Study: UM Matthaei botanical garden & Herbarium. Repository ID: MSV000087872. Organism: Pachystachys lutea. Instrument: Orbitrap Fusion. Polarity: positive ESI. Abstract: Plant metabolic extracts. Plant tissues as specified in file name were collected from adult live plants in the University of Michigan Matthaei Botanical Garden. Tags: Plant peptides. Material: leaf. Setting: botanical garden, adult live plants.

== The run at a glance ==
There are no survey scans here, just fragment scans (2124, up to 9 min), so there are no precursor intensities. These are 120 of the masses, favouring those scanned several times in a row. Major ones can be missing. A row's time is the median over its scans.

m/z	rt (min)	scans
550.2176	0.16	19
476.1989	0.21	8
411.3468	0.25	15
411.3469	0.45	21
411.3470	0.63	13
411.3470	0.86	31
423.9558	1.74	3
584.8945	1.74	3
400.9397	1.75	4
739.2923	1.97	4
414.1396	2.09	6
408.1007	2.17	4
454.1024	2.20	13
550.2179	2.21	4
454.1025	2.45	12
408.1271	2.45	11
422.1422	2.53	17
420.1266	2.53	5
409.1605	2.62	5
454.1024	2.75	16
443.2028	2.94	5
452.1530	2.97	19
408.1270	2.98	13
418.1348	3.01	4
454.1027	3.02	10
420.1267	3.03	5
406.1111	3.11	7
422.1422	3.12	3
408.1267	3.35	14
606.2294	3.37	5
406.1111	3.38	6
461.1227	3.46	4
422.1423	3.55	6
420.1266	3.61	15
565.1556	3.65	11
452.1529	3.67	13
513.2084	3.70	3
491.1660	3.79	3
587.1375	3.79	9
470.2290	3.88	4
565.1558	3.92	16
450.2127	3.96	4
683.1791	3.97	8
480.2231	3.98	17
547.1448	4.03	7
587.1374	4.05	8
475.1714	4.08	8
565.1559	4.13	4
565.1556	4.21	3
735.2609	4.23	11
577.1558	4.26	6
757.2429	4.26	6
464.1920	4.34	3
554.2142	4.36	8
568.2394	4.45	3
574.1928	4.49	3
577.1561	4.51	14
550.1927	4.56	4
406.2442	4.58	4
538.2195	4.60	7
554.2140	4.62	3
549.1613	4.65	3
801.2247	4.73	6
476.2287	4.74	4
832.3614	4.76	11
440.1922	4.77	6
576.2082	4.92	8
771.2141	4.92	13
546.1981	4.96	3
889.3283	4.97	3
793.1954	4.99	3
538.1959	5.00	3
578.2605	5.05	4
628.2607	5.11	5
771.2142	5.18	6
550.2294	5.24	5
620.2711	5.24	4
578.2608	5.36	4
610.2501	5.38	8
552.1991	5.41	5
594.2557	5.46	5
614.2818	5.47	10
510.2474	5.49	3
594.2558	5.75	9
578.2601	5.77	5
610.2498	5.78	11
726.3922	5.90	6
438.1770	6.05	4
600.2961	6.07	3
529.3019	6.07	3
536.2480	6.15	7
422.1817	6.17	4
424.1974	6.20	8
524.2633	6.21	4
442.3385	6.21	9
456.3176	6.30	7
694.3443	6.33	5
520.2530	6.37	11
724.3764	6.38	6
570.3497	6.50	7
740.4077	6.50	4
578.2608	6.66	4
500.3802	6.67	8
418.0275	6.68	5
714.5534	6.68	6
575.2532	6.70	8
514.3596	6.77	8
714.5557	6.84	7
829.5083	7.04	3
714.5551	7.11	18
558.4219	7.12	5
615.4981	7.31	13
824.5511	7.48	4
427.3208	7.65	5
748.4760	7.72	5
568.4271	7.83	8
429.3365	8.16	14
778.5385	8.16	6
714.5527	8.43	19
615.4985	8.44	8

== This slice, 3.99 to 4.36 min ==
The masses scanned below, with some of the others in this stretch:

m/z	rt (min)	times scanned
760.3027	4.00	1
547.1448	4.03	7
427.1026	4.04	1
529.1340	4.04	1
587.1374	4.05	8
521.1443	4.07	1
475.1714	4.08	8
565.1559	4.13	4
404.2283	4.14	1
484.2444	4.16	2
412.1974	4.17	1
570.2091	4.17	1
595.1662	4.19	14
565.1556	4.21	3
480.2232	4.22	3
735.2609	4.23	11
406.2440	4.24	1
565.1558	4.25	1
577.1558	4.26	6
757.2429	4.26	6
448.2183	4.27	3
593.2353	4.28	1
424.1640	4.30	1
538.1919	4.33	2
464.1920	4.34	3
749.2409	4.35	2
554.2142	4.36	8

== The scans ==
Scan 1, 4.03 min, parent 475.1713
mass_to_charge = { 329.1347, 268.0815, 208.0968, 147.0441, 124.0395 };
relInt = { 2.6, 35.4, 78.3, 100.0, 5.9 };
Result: Ion formula probably C23H27N2O9+. This ion alone may not settle the call. (p = 0.60).
Annotated peaks:
  124.0395 C6H6NO2+
  147.0441 C9H7O2+
  208.0968 C11H14NO3+
  268.0815 C12H14NO6+

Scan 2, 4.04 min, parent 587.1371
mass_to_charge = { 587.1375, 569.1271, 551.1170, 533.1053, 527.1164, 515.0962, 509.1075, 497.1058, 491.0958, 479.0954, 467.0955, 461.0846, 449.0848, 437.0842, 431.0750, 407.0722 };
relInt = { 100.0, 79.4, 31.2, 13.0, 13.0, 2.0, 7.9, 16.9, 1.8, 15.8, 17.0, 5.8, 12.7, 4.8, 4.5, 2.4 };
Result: [M+Na]+ of C26H28O14; best candidate, uncertain: Schaftoside, O=c1cc(-c2ccc(O)cc2)oc2c(C3OCC(O)C(O)C3O)c(O)c(C3OC(CO)C(O)C(O)C3O)c(O)c12. (p = 0.62). Likely class: Flavonoids.
Structure candidates for C26H28O14 [M+Na]+, most likely first:
  Schaftoside, O=c1cc(-c2ccc(O)cc2)oc2c(C3OCC(O)C(O)C3O)c(O)c(C3OC(CO)C(O)C(O)C3O)c(O)c12: 0.62
  Isoschaftoside, O=c1cc(-c2ccc(O)cc2)oc2c(C3OC(CO)C(O)C(O)C3O)c(O)c(C3OCC(O)C(O)C3O)c(O)c12: 0.11
  COc1ccc(-c2cc(=O)c3c(O)c(C4OCC(O)C(O)C4O)c(O)c(C4OCC(O)C(O)C4O)c3o2)cc1O: 0.03
  not listed: 0.24
Annotated peaks:
  431.0750 C24H15O8+
  437.0842 C21H18NaO9+ (loss of C5H10O5)
  449.0848 C22H18NaO9+ (loss of C4H10O5)
  467.0955 C22H20NaO10+ (loss of C4H8O4)
  479.0954 C23H20NaO10+ (loss of C3H8O4)
  497.1058 C23H22NaO11+ (loss of C3H6O3)
  527.1164 C24H24NaO12+ (loss of C2H4O2)
  569.1271 C26H26NaO13+ (loss of H2O)
  587.1375 precursor

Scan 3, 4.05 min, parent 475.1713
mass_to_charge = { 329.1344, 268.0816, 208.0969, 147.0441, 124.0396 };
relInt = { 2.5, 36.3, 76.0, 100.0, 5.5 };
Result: Ion formula probably C23H27N2O9+. This ion alone may not settle the call. (p = 0.66).
Annotated peaks:
  124.0396 C6H6NO2+
  147.0441 C9H7O2+
  208.0969 C11H14NO3+
  268.0816 C12H14NO6+

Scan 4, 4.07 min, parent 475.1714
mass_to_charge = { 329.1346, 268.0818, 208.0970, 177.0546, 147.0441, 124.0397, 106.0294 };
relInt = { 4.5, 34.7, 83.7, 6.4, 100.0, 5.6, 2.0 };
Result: Candidate ion formulas, none certain: C23H27N2O9+, score 0.76. The first would be C23H26N2O9 as [M+H]+. Assuming C23H27N2O9+: fragment formulas: 329.1346 C14H21N2O7+, 268.0818 C12H14NO6+, 208.0970 C11H14NO3+, 177.0546 C10H9O3+, 147.0441 C9H7O2+, 124.0397 C6H6NO2+.

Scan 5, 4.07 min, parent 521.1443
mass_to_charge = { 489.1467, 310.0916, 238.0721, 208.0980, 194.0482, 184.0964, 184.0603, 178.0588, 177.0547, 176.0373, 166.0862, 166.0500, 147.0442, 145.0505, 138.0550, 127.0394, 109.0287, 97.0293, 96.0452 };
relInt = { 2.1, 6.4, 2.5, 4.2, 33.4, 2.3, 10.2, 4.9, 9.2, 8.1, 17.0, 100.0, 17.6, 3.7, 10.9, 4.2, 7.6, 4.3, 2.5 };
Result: Low-mass fragments fit 138.0550 C7H8NO2+, 109.0287 C6H5O2+.

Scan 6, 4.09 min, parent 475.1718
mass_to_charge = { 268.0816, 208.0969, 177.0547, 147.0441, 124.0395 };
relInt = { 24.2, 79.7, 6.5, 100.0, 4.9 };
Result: Candidate ion formulas, none certain: C23H27N2O9+, score 0.71. The first would be C23H26N2O9 as [M+H]+. Assuming C23H27N2O9+: assigned ions: 268.0816 C12H14NO6+, 208.0969 C11H14NO3+, 177.0547 C10H9O3+, 147.0441 C9H7O2+, 124.0395 C6H6NO2+.

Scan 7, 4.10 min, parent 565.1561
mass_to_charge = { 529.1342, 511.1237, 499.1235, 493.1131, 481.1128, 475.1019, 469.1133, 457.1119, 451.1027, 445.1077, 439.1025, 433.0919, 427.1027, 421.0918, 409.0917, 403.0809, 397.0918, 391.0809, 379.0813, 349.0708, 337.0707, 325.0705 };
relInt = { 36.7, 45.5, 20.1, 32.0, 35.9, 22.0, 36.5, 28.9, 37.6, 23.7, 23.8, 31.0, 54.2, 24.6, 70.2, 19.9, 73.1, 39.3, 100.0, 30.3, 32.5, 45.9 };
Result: Appears at about the same time as scan 2, and the two masses fit one molecule, C26H28O14, as [M+Na]+ there and [M+H]+ here. The ion is then C26H29O14+.
Annotated peaks:
  325.0705 C18H13O6+
  337.0707 C19H13O6+
  397.0918 C21H17O8+ (loss of C5H12O6)
  403.0809 C23H15O7+
  421.0918 C23H17O8+
  427.1027 C22H19O9+ (loss of C4H10O5)
  433.0919 C24H17O8+
  439.1025 C23H19O9+
  451.1027 C24H19O9+
  457.1119 C23H21O10+ (loss of C3H8O4)
  469.1133 C24H21O10+
  475.1019 C26H19O9+
  481.1128 C25H21O10+
  493.1131 C26H21O10+
  499.1235 C25H23O11+
  511.1237 C26H23O11+ (loss of 3 H2O)
  529.1342 C26H25O12+ (loss of 2 H2O)

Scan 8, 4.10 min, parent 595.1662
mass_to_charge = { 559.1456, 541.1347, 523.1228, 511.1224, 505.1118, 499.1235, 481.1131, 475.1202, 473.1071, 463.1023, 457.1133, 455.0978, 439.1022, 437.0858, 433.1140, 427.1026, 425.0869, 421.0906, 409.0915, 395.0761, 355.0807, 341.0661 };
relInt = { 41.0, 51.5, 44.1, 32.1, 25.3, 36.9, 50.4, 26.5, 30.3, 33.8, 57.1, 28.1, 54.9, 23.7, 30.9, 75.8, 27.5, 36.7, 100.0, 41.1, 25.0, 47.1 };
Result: Ion formula C27H31O15+; adduct and structure open. (p = 1.00).
Annotated peaks:
  341.0661 C18H13O7+
  355.0807 C19H15O7+
  427.1026 C22H19O9+ (loss of C5H12O6)
  433.1140 C21H21O10+ (loss of C6H10O5)
  457.1133 C23H21O10+ (loss of C4H10O5)
  463.1023 C25H19O9+
  473.1071 C23H21O11+ (loss of C4H10O4)
  481.1131 C25H21O10+
  499.1235 C25H23O11+
  505.1118 C27H21O10+
  511.1224 C26H23O11+
  523.1228 C27H23O11+
  541.1347 C27H25O12+ (loss of 3 H2O)
  559.1456 C27H27O13+ (loss of 2 H2O)

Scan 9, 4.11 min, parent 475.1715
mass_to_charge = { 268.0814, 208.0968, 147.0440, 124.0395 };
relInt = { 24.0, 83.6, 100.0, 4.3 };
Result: Candidate ion formulas, none certain: C23H27N2O9+, score 0.71. The first would be C23H26N2O9 as [M+H]+. Assuming C23H27N2O9+: peaks explained: 268.0814 C12H14NO6+, 208.0968 C11H14NO3+, 147.0440 C9H7O2+, 124.0395 C6H6NO2+.

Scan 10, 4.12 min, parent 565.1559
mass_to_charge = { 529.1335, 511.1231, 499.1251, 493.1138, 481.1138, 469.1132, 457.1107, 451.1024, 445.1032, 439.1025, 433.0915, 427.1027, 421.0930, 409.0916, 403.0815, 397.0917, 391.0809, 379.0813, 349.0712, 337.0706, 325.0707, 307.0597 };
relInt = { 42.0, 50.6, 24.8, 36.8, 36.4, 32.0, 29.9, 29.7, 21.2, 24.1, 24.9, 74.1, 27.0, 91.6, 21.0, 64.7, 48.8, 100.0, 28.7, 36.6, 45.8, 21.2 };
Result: Elutes with scan 2, and together they fit one molecule, C26H28O14, as [M+Na]+ there and [M+H]+ here. The ion is then C26H29O14+.
Annotated peaks:
  307.0597 C18H11O5+
  325.0707 C18H13O6+
  337.0706 C19H13O6+
  397.0917 C21H17O8+ (loss of C5H12O6)
  403.0815 C23H15O7+
  421.0930 C23H17O8+
  427.1027 C22H19O9+ (loss of C4H10O5)
  433.0915 C24H17O8+
  439.1025 C23H19O9+
  451.1024 C24H19O9+
  469.1132 C24H21O10+
  481.1138 C25H21O10+
  493.1138 C26H21O10+
  499.1251 C25H23O11+
  511.1231 C26H23O11+ (loss of 3 H2O)
  529.1335 C26H25O12+ (loss of 2 H2O)

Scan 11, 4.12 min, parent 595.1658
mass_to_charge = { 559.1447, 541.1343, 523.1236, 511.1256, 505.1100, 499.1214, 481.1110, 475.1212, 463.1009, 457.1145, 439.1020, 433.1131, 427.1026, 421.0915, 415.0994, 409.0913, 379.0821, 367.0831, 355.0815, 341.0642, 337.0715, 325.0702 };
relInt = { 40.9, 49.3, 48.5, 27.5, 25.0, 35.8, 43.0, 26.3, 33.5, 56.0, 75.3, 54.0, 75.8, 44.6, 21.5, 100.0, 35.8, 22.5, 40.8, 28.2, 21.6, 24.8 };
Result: Ion formula C27H31O15+; adduct and structure open. (p = 1.00).
Annotated peaks:
  325.0702 C18H13O6+
  337.0715 C19H13O6+
  355.0815 C19H15O7+
  367.0831 C20H15O7+
  427.1026 C22H19O9+ (loss of C5H12O6)
  433.1131 C21H21O10+ (loss of C6H10O5)
  457.1145 C23H21O10+ (loss of C4H10O5)
  511.1256 C26H23O11+
  523.1236 C27H23O11+
  541.1343 C27H25O12+ (loss of 3 H2O)
  559.1447 C27H27O13+ (loss of 2 H2O)

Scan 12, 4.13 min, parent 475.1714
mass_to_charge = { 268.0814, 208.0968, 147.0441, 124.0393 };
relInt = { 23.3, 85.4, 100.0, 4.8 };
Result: Candidate ion formulas, none certain: C23H27N2O9+, score 0.73. The first would be C23H26N2O9 as [M+H]+. Assuming C23H27N2O9+: fragments: 268.0814 C12H14NO6+, 208.0968 C11H14NO3+, 147.0441 C9H7O2+, 124.0393 C6H6NO2+.

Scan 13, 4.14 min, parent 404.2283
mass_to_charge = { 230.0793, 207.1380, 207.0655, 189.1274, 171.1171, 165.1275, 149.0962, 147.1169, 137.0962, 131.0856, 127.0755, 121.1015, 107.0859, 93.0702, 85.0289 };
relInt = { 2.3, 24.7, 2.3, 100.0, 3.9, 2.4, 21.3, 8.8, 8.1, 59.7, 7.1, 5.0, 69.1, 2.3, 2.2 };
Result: Likely formula C19H30O8 ([M+NH4]+, ion C19H34NO8+). (p = 0.99).
Annotated peaks:
  107.0859 C8H11+
  121.1015 C9H13+
  127.0755 C7H11O2+
  131.0856 C10H11+
  137.0962 C9H13O+
  147.1169 C11H15+
  149.0962 C10H13O+
  189.1274 C13H17O+
  207.1380 C13H19O2+ (loss of C6H15NO6)

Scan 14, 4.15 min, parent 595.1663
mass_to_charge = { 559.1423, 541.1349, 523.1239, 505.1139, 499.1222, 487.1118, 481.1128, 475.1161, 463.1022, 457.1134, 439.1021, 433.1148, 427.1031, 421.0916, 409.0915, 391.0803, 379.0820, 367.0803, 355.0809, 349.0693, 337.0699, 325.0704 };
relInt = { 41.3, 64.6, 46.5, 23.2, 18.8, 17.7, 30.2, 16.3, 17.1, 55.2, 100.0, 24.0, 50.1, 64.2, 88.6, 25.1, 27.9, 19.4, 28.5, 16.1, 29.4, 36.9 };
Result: Ion formula C27H31O15+; adduct and structure open. (p = 1.00).
Annotated peaks:
  325.0704 C18H13O6+
  337.0699 C19H13O6+
  355.0809 C19H15O7+
  367.0803 C20H15O7+
  427.1031 C22H19O9+ (loss of C5H12O6)
  433.1148 C21H21O10+ (loss of C6H10O5)
  457.1134 C23H21O10+ (loss of C4H10O5)
  463.1022 C25H19O9+
  481.1128 C25H21O10+
  499.1222 C25H23O11+
  505.1139 C27H21O10+
  523.1239 C27H23O11+
  541.1349 C27H25O12+ (loss of 3 H2O)

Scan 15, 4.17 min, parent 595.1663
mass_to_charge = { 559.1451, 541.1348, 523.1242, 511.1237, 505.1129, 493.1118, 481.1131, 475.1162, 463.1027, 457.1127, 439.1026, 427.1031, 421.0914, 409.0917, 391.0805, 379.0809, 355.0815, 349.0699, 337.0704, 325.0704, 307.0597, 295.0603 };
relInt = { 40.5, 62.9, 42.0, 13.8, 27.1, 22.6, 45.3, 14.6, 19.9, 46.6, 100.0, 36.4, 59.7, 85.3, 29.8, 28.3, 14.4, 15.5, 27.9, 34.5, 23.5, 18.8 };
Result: Ion formula C27H31O15+; adduct and structure open. (p = 1.00).
Annotated peaks:
  295.0603 C17H11O5+
  307.0597 C18H11O5+
  325.0704 C18H13O6+
  337.0704 C19H13O6+
  355.0815 C19H15O7+
  427.1031 C22H19O9+ (loss of C5H12O6)
  457.1127 C23H21O10+ (loss of C4H10O5)
  463.1027 C25H19O9+
  481.1131 C25H21O10+
  493.1118 C26H21O10+
  505.1129 C27H21O10+
  511.1237 C26H23O11+
  523.1242 C27H23O11+
  541.1348 C27H25O12+ (loss of 3 H2O)
  559.1451 C27H27O13+ (loss of 2 H2O)

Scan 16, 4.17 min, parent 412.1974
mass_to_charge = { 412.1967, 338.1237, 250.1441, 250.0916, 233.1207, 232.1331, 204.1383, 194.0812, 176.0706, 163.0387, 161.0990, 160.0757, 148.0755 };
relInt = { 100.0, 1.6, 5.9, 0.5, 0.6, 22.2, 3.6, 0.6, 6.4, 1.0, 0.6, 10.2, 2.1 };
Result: Likely formula C20H29NO8 ([M+H]+, ion C20H30NO8+). A better scan would help confirm this. (p = 0.77).
Annotated peaks:
  148.0755 C9H10NO+
  160.0757 C10H10NO+
  163.0387 C9H7O3+
  176.0706 C10H10NO2+
  204.1383 C13H18NO+
  232.1331 C14H18NO2+ (loss of C6H12O6)
  250.1441 C14H20NO3+ (loss of C6H10O5)
  338.1237 C16H20NO7+ (loss of C4H10O)
  412.1967 precursor

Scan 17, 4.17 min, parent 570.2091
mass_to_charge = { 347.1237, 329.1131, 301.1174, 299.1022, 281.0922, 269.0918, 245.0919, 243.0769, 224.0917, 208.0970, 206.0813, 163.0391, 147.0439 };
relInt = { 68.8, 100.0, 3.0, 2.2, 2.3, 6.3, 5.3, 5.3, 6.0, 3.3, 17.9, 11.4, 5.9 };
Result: Candidate ion formulas, none certain: C28H32N3O10+, score 0.08.

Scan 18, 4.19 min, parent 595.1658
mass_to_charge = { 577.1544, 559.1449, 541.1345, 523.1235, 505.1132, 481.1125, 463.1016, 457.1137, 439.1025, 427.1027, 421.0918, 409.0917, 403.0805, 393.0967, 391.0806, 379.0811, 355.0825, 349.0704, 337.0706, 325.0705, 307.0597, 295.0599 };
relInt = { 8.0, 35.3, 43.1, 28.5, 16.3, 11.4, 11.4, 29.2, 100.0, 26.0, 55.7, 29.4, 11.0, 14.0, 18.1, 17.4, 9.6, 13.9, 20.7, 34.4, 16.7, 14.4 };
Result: Ion formula C27H31O15+; adduct and structure open. (p = 1.00).
Annotated peaks:
  295.0599 C17H11O5+
  307.0597 C18H11O5+
  325.0705 C18H13O6+
  337.0706 C19H13O6+
  355.0825 C19H15O7+
  427.1027 C22H19O9+ (loss of C5H12O6)
  457.1137 C23H21O10+ (loss of C4H10O5)
  463.1016 C25H19O9+
  481.1125 C25H21O10+
  505.1132 C27H21O10+
  523.1235 C27H23O11+
  541.1345 C27H25O12+ (loss of 3 H2O)
  559.1449 C27H27O13+ (loss of 2 H2O)
  577.1544 C27H29O14+ (loss of H2O)

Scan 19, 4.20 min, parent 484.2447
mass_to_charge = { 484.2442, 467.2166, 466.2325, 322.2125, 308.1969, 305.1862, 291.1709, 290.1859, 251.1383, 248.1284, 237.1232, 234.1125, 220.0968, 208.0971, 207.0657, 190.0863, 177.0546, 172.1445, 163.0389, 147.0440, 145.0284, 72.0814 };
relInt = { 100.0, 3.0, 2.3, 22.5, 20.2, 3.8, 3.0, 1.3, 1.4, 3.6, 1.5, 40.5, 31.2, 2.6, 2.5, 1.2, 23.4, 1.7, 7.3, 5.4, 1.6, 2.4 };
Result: Ion formula C26H34N3O6+; adduct and structure open. (p = 1.00).
Annotated peaks:
  72.0814 C4H10N+
  147.0440 C9H7O2+
  163.0389 C9H7O3+
  172.1445 C8H18N3O+
  177.0546 C10H9O3+
  207.0657 C11H11O4+
  208.0971 C11H14NO3+
  220.0968 C12H14NO3+
  234.1125 C13H16NO3+
  248.1284 C14H18NO3+
  291.1709 C16H23N2O3+ (loss of C10H11NO3)
  305.1862 C17H25N2O3+ (loss of C9H9NO3)
  308.1969 C16H26N3O3+ (loss of C10H8O3)
  322.2125 C17H28N3O3+ (loss of C9H6O3)
  466.2325 C26H32N3O5+ (loss of H2O)
  467.2166 C26H31N2O6+ (loss of NH3)
  484.2442 precursor

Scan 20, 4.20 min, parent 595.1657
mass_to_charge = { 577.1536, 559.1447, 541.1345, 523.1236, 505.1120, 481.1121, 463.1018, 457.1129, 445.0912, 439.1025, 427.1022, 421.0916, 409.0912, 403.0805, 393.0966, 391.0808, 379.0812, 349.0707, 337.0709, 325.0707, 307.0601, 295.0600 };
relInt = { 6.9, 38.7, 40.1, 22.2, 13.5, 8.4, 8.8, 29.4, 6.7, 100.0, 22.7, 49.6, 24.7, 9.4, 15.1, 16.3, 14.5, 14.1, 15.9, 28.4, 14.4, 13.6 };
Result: Ion formula C27H31O15+; adduct and structure open. (p = 1.00).
Annotated peaks:
  295.0600 C17H11O5+
  307.0601 C18H11O5+
  325.0707 C18H13O6+
  337.0709 C19H13O6+
  427.1022 C22H19O9+ (loss of C5H12O6)
  445.0912 C25H17O8+
  457.1129 C23H21O10+ (loss of C4H10O5)
  463.1018 C25H19O9+
  481.1121 C25H21O10+
  505.1120 C27H21O10+
  523.1236 C27H23O11+
  541.1345 C27H25O12+ (loss of 3 H2O)
  559.1447 C27H27O13+ (loss of 2 H2O)
  577.1536 C27H29O14+ (loss of H2O)

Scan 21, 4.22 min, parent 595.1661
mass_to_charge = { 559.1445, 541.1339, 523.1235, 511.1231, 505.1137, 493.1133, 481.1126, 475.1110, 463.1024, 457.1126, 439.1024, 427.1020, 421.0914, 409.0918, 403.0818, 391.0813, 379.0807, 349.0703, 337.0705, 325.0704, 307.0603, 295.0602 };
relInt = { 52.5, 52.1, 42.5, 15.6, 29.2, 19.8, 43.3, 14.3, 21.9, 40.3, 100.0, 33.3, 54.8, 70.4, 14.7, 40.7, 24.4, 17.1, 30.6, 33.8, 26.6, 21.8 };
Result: Ion formula C27H31O15+; adduct and structure open. (p = 1.00).
Annotated peaks:
  295.0602 C17H11O5+
  307.0603 C18H11O5+
  325.0704 C18H13O6+
  337.0705 C19H13O6+
  427.1020 C22H19O9+ (loss of C5H12O6)
  457.1126 C23H21O10+ (loss of C4H10O5)
  463.1024 C25H19O9+
  481.1126 C25H21O10+
  493.1133 C26H21O10+
  505.1137 C27H21O10+
  511.1231 C26H23O11+
  523.1235 C27H23O11+
  541.1339 C27H25O12+ (loss of 3 H2O)
  559.1445 C27H27O13+ (loss of 2 H2O)

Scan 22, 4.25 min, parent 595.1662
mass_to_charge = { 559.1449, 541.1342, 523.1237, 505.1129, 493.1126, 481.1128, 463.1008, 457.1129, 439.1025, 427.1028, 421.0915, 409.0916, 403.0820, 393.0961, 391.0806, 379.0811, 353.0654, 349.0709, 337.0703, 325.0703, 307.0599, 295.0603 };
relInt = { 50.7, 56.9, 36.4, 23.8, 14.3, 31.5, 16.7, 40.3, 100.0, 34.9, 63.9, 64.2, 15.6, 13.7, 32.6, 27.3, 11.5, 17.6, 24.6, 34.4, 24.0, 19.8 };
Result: Ion formula C27H31O15+; adduct and structure open. (p = 1.00).
Annotated peaks:
  295.0603 C17H11O5+
  307.0599 C18H11O5+
  325.0703 C18H13O6+
  337.0703 C19H13O6+
  353.0654 C19H13O7+
  427.1028 C22H19O9+ (loss of C5H12O6)
  457.1129 C23H21O10+ (loss of C4H10O5)
  481.1128 C25H21O10+
  493.1126 C26H21O10+
  505.1129 C27H21O10+
  523.1237 C27H23O11+
  541.1342 C27H25O12+ (loss of 3 H2O)
  559.1449 C27H27O13+ (loss of 2 H2O)

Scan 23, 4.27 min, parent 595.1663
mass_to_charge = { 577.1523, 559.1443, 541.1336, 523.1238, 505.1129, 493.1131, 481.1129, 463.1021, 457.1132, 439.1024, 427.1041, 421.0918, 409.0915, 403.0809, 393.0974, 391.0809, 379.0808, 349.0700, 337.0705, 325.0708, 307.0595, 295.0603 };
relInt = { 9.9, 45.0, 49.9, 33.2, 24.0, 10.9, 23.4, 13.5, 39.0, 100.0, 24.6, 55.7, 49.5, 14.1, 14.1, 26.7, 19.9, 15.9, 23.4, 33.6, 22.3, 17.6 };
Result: Ion formula C27H31O15+; adduct and structure open. (p = 1.00).
Annotated peaks:
  295.0603 C17H11O5+
  307.0595 C18H11O5+
  325.0708 C18H13O6+
  337.0705 C19H13O6+
  427.1041 C22H19O9+ (loss of C5H12O6)
  457.1132 C23H21O10+ (loss of C4H10O5)
  463.1021 C25H19O9+
  481.1129 C25H21O10+
  493.1131 C26H21O10+
  505.1129 C27H21O10+
  523.1238 C27H23O11+
  541.1336 C27H25O12+ (loss of 3 H2O)
  559.1443 C27H27O13+ (loss of 2 H2O)

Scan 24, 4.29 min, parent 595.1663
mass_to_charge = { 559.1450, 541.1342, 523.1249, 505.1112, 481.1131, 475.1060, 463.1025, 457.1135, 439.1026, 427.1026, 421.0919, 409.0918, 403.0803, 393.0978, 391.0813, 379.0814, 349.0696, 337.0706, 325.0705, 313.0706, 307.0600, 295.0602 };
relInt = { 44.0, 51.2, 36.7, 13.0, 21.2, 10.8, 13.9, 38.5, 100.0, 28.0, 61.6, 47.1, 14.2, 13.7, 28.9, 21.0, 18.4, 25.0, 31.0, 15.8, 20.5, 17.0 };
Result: Ion formula C27H31O15+; adduct and structure open. (p = 1.00).
Annotated peaks:
  295.0602 C17H11O5+
  307.0600 C18H11O5+
  313.0706 C17H13O6+
  325.0705 C18H13O6+
  337.0706 C19H13O6+
  427.1026 C22H19O9+ (loss of C5H12O6)
  457.1135 C23H21O10+ (loss of C4H10O5)
  463.1025 C25H19O9+
  481.1131 C25H21O10+
  523.1249 C27H23O11+
  541.1342 C27H25O12+ (loss of 3 H2O)
  559.1450 C27H27O13+ (loss of 2 H2O)

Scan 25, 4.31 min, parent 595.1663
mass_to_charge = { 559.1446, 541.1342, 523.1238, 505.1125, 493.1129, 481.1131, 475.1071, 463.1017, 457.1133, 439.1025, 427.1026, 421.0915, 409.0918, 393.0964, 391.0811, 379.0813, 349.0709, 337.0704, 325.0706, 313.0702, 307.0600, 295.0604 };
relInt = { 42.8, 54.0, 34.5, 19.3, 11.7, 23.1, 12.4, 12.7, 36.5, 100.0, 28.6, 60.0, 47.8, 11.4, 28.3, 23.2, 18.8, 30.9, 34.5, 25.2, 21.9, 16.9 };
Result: Ion formula C27H31O15+; adduct and structure open. (p = 1.00).
Annotated peaks:
  295.0604 C17H11O5+
  307.0600 C18H11O5+
  313.0702 C17H13O6+
  325.0706 C18H13O6+
  337.0704 C19H13O6+
  427.1026 C22H19O9+ (loss of C5H12O6)
  457.1133 C23H21O10+ (loss of C4H10O5)
  463.1017 C25H19O9+
  475.1071 C19H23O14+ (loss of C8H8O)
  481.1131 C25H21O10+
  493.1129 C26H21O10+
  505.1125 C27H21O10+
  523.1238 C27H23O11+
  541.1342 C27H25O12+ (loss of 3 H2O)
  559.1446 C27H27O13+ (loss of 2 H2O)

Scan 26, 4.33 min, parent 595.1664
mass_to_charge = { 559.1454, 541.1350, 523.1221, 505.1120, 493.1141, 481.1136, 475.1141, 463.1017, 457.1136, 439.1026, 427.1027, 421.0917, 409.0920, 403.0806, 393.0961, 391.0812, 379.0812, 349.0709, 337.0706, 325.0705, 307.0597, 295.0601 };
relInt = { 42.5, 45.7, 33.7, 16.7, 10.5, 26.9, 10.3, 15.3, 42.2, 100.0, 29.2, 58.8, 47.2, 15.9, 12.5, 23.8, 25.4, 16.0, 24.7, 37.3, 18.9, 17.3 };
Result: Ion formula C27H31O15+; adduct and structure open. (p = 1.00).
Annotated peaks:
  295.0601 C17H11O5+
  307.0597 C18H11O5+
  325.0705 C18H13O6+
  337.0706 C19H13O6+
  427.1027 C22H19O9+ (loss of C5H12O6)
  457.1136 C23H21O10+ (loss of C4H10O5)
  463.1017 C25H19O9+
  481.1136 C25H21O10+
  493.1141 C26H21O10+
  505.1120 C27H21O10+
  523.1221 C27H23O11+
  541.1350 C27H25O12+ (loss of 3 H2O)
  559.1454 C27H27O13+ (loss of 2 H2O)

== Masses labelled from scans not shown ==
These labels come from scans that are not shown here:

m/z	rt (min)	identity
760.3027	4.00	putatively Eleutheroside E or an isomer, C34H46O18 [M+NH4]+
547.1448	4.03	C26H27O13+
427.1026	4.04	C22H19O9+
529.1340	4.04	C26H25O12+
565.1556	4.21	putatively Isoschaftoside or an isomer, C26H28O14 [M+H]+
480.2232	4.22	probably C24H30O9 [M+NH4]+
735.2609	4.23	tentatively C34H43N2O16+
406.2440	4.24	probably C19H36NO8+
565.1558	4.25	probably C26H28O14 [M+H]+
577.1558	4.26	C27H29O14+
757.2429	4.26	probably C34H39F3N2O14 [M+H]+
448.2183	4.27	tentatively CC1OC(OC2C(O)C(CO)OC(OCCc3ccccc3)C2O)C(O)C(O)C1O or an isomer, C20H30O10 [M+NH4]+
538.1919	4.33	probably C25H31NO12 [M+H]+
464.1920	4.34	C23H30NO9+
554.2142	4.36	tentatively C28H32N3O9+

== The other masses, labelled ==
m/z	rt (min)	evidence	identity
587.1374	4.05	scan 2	tentatively Schaftoside, C26H28O14 [M+Na]+
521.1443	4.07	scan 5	unassigned
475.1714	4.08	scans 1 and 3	tentatively C23H27N2O9+
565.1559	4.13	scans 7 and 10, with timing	probably [M+H]+ of the molecule that gives 587.1374 (tentatively Schaftoside)
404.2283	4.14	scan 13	probably C19H30O8 [M+NH4]+
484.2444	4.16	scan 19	C26H34N3O6+
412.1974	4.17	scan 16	probably C20H29NO8 [M+H]+
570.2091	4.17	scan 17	unassigned
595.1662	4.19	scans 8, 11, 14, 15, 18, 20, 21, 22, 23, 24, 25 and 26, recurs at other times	C27H31O15+ (perhaps background, or a peak's tail)
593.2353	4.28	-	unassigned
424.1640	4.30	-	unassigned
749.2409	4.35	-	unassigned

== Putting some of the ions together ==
- At 4.05 min, 2 masses probably come from one molecule, tentatively Schaftoside (C26H28O14): 587.1374 [M+Na]+ and 565.1559 [M+H]+.